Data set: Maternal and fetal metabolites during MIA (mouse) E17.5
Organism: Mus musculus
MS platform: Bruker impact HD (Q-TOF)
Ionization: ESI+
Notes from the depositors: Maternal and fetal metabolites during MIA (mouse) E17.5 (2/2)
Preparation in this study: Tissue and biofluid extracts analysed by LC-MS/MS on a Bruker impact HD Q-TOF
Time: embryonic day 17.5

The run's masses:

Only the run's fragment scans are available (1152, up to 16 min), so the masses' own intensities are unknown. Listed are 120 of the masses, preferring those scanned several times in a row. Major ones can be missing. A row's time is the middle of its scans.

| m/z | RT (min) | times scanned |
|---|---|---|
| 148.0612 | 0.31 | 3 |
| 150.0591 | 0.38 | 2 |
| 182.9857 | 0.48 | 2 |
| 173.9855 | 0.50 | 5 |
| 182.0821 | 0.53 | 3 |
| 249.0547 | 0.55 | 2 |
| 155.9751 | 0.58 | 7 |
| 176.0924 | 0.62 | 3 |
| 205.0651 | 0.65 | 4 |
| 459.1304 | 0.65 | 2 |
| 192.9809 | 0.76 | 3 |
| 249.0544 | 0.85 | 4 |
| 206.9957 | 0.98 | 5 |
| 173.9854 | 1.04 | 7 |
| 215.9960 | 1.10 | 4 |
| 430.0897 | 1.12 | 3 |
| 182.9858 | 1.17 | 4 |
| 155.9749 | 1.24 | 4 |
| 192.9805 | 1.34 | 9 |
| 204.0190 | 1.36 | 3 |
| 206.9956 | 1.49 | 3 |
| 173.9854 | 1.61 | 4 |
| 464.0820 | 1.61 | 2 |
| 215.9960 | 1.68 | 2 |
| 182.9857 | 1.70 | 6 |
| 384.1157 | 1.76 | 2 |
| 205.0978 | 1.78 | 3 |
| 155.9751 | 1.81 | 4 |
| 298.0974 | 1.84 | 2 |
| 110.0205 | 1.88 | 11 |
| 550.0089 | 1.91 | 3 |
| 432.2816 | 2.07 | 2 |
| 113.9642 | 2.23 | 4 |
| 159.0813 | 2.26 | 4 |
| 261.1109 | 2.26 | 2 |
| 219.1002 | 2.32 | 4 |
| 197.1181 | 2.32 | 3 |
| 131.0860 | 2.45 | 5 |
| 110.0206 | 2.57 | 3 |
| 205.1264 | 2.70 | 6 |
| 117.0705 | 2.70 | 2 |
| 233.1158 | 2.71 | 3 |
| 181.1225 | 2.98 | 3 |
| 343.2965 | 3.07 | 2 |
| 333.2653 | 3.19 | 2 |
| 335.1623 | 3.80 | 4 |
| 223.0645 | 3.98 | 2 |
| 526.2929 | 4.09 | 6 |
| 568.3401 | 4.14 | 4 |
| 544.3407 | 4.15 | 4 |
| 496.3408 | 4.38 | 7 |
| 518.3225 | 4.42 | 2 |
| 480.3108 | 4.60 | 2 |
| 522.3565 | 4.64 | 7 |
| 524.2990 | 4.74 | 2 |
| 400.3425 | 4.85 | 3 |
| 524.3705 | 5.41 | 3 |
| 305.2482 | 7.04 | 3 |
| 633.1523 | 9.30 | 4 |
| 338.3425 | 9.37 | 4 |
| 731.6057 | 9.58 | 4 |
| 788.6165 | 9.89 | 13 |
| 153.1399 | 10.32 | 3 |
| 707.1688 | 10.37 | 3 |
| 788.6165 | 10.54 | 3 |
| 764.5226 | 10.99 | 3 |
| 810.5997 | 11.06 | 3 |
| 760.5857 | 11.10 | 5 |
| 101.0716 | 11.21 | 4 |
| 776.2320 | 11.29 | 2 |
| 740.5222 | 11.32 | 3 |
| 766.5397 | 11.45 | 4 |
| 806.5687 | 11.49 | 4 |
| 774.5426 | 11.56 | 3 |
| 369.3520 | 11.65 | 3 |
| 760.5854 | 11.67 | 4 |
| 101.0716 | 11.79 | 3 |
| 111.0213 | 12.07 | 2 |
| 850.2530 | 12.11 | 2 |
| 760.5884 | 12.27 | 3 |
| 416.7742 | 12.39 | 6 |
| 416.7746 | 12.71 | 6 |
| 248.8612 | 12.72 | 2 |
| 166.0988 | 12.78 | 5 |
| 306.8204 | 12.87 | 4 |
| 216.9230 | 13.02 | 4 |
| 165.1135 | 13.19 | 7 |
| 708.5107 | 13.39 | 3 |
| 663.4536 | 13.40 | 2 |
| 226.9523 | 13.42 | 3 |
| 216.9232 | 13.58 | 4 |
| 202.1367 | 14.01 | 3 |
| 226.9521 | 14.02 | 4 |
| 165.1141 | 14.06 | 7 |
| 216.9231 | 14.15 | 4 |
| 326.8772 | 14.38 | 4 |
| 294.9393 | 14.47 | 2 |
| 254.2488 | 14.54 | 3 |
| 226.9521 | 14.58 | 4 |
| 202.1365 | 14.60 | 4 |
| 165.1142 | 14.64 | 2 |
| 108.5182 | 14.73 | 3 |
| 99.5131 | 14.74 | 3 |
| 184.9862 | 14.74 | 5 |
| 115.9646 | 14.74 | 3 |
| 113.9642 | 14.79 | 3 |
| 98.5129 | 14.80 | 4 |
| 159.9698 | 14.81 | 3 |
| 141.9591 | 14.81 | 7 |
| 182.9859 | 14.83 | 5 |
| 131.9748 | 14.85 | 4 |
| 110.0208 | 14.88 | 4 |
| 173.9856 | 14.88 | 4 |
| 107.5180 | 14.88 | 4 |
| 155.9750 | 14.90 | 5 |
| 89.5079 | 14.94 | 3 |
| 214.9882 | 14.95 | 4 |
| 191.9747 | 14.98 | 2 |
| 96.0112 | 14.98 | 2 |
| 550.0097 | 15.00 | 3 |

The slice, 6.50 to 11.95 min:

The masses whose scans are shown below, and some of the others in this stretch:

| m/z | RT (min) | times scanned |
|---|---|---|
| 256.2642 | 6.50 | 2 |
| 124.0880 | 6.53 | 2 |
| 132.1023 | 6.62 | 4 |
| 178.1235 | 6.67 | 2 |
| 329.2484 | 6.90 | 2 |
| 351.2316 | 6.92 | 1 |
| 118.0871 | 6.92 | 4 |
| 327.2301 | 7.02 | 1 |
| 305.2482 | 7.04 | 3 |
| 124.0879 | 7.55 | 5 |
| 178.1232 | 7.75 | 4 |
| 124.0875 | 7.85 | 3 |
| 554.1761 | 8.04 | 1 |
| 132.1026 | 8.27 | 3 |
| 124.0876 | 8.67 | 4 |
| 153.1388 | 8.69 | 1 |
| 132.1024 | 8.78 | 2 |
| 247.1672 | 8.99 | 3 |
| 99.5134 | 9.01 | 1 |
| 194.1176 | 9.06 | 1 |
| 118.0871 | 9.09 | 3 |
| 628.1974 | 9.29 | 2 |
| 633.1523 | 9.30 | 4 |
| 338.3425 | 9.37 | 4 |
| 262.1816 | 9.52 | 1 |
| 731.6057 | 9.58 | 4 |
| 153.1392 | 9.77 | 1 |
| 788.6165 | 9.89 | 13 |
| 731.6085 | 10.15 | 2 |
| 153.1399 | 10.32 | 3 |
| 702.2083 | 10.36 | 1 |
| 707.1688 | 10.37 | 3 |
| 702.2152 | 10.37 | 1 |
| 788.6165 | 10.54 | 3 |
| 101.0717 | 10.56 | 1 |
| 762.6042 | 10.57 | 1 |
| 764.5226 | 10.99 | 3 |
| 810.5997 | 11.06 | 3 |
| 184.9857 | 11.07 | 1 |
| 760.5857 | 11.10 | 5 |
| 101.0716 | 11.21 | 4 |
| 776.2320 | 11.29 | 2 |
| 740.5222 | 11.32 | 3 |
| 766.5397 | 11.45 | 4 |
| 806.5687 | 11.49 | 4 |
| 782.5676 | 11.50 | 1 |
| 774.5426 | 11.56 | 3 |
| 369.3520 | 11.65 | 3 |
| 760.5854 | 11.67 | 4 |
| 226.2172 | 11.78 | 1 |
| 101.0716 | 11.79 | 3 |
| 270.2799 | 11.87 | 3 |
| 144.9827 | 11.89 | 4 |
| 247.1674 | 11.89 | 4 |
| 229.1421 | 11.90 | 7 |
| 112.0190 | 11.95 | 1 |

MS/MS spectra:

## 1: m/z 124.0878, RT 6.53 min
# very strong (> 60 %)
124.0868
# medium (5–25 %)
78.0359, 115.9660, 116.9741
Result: Tentative composition C6H10N3+. This scan alone may not settle the call.

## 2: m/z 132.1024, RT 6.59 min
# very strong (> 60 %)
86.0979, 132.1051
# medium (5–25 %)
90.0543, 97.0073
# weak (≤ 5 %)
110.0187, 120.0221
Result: Neutral losses: C3H6 to 90.0543, CH2O2 to 86.0979.

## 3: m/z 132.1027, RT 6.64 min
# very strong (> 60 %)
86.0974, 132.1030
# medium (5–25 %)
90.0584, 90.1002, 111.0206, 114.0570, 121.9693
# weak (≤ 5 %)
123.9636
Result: [M+H]+ of C6H13NO2; a weak lead is Leucine, CC(C)CC(N)C(=O)O or something close to it. Estimated probability 0.66. Likely class: Carboxylic acids and derivatives. This scan alone may not settle the call.
Peaks: 86.0974 C5H12N+ (loss of CH2O2) | 132.1030 C6H14NO2+ precursor

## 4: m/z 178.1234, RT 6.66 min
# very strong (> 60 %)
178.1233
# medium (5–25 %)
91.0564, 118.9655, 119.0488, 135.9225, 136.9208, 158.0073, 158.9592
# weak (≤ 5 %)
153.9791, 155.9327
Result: Tentative composition C11H16NO+.

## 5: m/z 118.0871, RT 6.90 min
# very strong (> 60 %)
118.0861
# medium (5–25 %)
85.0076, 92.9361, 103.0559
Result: Tentative composition C5H12NO2+.

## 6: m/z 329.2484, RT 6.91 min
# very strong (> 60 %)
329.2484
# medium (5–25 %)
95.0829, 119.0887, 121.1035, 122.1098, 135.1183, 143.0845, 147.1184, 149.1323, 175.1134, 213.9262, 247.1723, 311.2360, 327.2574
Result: Composition C22H33O2+; not identified further.

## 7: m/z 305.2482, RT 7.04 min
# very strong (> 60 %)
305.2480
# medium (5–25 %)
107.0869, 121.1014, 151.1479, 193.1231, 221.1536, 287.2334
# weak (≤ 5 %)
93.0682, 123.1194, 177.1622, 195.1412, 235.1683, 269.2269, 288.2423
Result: Composition C20H33O2+; not identified further.

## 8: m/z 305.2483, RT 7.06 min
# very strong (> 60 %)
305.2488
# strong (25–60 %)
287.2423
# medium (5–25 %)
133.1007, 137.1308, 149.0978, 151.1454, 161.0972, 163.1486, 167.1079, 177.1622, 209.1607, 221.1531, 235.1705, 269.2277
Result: Composition C20H33O2+; not identified further.

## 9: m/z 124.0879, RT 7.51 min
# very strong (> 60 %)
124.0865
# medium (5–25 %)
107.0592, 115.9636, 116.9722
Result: Tentative composition C6H10N3+.

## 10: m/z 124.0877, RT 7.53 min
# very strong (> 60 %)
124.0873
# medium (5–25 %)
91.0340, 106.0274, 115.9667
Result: Tentative composition C6H10N3+. This scan alone may not settle the call.

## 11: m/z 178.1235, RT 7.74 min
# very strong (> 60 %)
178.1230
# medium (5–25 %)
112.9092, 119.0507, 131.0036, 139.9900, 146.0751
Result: Composition C11H16NO+; not identified further. This scan alone may not settle the call.

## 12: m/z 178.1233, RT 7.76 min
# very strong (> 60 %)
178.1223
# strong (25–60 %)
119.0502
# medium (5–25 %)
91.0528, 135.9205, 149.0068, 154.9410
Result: Composition C11H16NO+; not identified further.

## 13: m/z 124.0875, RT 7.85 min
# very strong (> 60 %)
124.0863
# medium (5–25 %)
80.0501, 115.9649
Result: Ion C6H10N3+, likely [M+H]+ of C6H9N3; structure open.

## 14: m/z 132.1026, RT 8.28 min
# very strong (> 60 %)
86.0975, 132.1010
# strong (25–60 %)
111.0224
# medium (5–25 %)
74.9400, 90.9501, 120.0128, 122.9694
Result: [M+H]+ of C6H13NO2; a weak lead is Leucine, CC(C)CC(N)C(=O)O or something close to it. Estimated probability 0.67. Likely class: Carboxylic acids and derivatives. This scan alone may not settle the call.
Peaks: 86.0975 C5H12N+ (loss of CH2O2) | 132.1010 C6H14NO2+ precursor

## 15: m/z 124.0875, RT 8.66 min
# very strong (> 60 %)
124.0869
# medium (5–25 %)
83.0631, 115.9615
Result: Tentative composition C6H10N3+. This scan alone may not settle the call.

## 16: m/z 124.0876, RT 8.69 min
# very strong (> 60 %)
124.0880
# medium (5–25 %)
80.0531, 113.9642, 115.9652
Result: Tentative composition C6H10N3+. This scan alone may not settle the call.

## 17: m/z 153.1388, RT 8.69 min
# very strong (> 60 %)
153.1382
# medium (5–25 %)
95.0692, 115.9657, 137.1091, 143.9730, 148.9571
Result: Tentative composition C9H17N2+.

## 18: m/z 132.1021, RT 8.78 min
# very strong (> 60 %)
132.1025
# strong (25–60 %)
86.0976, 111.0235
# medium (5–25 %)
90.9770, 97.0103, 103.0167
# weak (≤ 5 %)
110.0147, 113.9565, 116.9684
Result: Composition C6H14NO2+; not identified further. This scan alone may not settle the call.

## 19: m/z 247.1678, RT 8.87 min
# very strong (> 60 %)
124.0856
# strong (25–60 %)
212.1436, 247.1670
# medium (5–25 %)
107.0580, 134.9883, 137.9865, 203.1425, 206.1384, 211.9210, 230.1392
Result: Possibly a dimer of the ion at 124.0856.

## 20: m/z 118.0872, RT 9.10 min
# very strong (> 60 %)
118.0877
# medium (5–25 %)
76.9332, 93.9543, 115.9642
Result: Tentative composition C5H12NO2+. This scan alone may not settle the call.

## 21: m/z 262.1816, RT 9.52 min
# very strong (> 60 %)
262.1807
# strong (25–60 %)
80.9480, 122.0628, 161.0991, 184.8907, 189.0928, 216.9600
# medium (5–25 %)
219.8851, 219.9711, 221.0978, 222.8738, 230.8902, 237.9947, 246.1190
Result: Tentative composition C16H24NO2+. This scan alone may not settle the call.

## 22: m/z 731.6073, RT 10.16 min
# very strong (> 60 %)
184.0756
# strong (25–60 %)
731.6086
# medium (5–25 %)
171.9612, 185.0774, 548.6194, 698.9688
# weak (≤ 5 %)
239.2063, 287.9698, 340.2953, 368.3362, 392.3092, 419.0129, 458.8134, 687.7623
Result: Composition C41H84N2O6P+; not identified further. Estimated probability 0.97. Likely class: Sphingolipids.
Peaks: 184.0756 C12H10NO+ | 731.6086 C41H84N2O6P+ precursor

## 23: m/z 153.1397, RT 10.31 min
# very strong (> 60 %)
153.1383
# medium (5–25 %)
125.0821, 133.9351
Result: Tentative composition C9H17N2+. This scan alone may not settle the call.

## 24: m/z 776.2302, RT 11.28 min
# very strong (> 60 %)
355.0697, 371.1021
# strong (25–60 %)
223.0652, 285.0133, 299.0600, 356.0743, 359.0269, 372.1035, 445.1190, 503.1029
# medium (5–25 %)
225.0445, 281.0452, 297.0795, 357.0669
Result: Reads as siloxane background ion. This scan alone may not settle the call. Estimated probability 0.93.

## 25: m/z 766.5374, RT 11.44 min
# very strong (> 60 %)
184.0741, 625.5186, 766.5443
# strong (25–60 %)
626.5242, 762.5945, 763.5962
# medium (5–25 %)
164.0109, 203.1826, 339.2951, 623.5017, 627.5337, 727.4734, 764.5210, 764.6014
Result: Composition C43H77NO8P+; not identified further. Estimated probability 0.98. Likely class: Glycerophospholipids.
Peaks: 164.0109 C4H7NO4P+ | 184.0741 C5H15NO4P+ | 625.5186 C41H69O4+ (loss of C2H8NO4P) | 627.5337 C41H71O4+ (loss of C2H6NO4P) | 766.5443 C43H77NO8P+ precursor

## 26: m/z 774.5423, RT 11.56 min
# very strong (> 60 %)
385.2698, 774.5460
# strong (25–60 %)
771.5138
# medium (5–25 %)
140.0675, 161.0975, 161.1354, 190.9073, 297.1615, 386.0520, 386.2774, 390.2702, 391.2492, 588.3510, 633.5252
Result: Composition C45H77NO7P+; not identified further. Estimated probability 0.96. Likely class: Glycerophospholipids.
Peaks: 161.0975 C11H13O+ | 385.2698 C18H42O6P+ | 633.5252 C43H69O3+ (loss of C2H8NO4P) | 774.5460 C45H77NO7P+ precursor

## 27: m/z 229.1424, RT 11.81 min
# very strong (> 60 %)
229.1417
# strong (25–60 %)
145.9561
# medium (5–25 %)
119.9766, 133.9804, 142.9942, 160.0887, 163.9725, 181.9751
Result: Tentative composition C12H21O4+. May be an in-source fragment.

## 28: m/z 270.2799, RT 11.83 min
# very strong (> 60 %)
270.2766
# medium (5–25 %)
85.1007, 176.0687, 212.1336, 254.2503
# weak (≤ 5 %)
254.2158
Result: Composition C17H36NO+; not identified further.

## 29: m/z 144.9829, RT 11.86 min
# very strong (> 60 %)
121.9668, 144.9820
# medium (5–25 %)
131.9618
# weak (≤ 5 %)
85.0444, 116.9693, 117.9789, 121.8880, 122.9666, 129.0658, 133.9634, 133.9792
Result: Reads as inorganic or metal-containing ion. Estimated probability 0.80.

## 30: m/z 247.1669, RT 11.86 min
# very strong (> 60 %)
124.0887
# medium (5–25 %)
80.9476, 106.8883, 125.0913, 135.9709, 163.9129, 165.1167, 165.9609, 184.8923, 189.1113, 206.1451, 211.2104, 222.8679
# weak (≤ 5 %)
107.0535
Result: Tentative composition C12H19N6+. This scan alone may not settle the call. Some main peaks are unassigned, so the spectrum may be mixed.

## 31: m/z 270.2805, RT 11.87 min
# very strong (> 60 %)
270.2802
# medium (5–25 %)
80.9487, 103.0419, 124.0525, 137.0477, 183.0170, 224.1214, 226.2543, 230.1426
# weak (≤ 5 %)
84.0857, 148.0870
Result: Tentative composition C17H36NO+. This scan alone may not settle the call.

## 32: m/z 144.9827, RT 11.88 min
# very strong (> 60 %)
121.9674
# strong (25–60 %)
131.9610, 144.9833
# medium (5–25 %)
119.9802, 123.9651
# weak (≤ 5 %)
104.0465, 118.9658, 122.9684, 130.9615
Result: Reads as inorganic or metal-containing ion. Estimated probability 0.80.

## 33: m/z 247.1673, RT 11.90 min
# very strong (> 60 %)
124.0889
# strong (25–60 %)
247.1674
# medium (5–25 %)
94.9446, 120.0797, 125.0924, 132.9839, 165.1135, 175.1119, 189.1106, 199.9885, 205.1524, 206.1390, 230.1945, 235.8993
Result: Tentative composition C12H19N6+. This scan alone may not settle the call. Some main peaks are unassigned, so the spectrum may be mixed.

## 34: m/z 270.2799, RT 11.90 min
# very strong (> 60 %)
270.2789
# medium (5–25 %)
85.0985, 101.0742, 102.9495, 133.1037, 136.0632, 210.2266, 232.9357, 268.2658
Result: Tentative composition C17H36NO+.

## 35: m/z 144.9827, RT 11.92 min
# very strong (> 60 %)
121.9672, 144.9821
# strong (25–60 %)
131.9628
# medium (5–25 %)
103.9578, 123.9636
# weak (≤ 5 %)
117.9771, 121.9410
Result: Reads as inorganic or metal-containing ion. Estimated probability 0.80.

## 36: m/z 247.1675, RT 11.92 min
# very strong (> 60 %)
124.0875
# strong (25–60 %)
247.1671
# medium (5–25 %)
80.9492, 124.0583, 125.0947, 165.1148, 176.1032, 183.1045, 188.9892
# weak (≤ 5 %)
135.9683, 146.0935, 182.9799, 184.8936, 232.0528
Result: Tentative composition C12H19N6+. This scan alone may not settle the call. Estimated probability 0.85.
Peaks: 124.0875 C6H10N3+ (loss of C6H9N3) | 165.1148 C8H13N4+ (loss of C4H6N2) | 247.1671 C12H19N6+ precursor

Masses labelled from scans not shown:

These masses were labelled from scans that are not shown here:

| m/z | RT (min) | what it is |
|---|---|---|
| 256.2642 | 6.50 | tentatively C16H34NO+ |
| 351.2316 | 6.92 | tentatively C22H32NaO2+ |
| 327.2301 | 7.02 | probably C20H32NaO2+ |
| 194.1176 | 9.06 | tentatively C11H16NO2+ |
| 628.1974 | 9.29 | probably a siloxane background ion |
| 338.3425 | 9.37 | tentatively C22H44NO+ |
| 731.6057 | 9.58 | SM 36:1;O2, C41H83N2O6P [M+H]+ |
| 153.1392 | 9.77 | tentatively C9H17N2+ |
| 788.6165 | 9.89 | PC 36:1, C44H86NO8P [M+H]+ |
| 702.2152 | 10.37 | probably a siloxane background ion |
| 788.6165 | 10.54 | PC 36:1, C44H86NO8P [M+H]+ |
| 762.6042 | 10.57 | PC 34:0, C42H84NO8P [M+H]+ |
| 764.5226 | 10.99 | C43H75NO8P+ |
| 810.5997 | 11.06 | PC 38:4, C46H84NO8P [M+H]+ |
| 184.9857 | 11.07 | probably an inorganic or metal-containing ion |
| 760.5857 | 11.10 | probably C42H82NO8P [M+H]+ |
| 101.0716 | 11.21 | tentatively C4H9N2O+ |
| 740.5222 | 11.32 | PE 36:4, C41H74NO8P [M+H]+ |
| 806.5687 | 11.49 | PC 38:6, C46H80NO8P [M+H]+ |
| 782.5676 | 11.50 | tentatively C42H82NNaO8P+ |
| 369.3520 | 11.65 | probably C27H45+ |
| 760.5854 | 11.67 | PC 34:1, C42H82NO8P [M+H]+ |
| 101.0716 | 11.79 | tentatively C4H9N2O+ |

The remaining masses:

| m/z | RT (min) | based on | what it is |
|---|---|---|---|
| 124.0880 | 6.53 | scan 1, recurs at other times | tentatively C6H10N3+ (perhaps background, or a peak's tail) |
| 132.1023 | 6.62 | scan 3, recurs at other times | tentatively Leucine or an isomer, C6H13NO2 [M+H]+ (perhaps background, or a peak's tail) |
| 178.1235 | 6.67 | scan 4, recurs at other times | tentatively C11H16NO+ (perhaps background, or a peak's tail) |
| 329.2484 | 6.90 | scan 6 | probably C22H33O2+ |
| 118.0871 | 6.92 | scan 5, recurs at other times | tentatively C5H12NO2+ (perhaps background, or a peak's tail) |
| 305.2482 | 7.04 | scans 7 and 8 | probably C20H33O2+ |
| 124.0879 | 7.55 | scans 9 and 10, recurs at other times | tentatively C6H10N3+ (perhaps background, or a peak's tail) |
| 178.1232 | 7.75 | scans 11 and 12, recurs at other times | probably C11H16NO+ (perhaps background, or a peak's tail) |
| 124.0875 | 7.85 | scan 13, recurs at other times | probably C6H9N3 [M+H]+ (perhaps background, or a peak's tail) |
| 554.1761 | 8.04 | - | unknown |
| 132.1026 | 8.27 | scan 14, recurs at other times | tentatively Leucine or an isomer, C6H13NO2 [M+H]+ (perhaps background, or a peak's tail) |
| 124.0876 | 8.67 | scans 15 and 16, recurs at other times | tentatively C6H10N3+ (perhaps background, or a peak's tail) |
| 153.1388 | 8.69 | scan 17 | tentatively C9H17N2+ |
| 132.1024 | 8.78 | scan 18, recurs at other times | probably C6H14NO2+ (perhaps background, or a peak's tail) |
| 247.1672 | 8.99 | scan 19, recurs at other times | unknown (perhaps background, or a peak's tail) |
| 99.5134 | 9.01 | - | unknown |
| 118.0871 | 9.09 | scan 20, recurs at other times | tentatively C5H12NO2+ (perhaps background, or a peak's tail) |
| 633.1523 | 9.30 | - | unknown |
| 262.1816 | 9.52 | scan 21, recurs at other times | tentatively C16H24NO2+ (perhaps background, or a peak's tail) |
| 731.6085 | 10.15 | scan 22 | C41H84N2O6P+ |
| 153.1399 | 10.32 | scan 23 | tentatively C9H17N2+ |
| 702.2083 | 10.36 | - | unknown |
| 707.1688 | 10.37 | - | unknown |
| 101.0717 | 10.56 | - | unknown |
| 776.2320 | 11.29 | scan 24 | probably a siloxane background ion |
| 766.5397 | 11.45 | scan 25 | C43H77NO8P+ |
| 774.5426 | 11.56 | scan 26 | C45H77NO7P+ |
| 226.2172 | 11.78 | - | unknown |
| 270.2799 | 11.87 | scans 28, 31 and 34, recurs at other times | probably C17H36NO+ (perhaps background, or a peak's tail) |
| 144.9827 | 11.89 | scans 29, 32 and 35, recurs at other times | probably an inorganic or metal-containing ion (perhaps background, or a peak's tail) |
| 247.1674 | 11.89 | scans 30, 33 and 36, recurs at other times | tentatively C12H19N6+ (the spectrum may be mixed) (perhaps background, or a peak's tail) |
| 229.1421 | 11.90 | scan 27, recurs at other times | tentatively C12H21O4+ (perhaps background, or a peak's tail) |
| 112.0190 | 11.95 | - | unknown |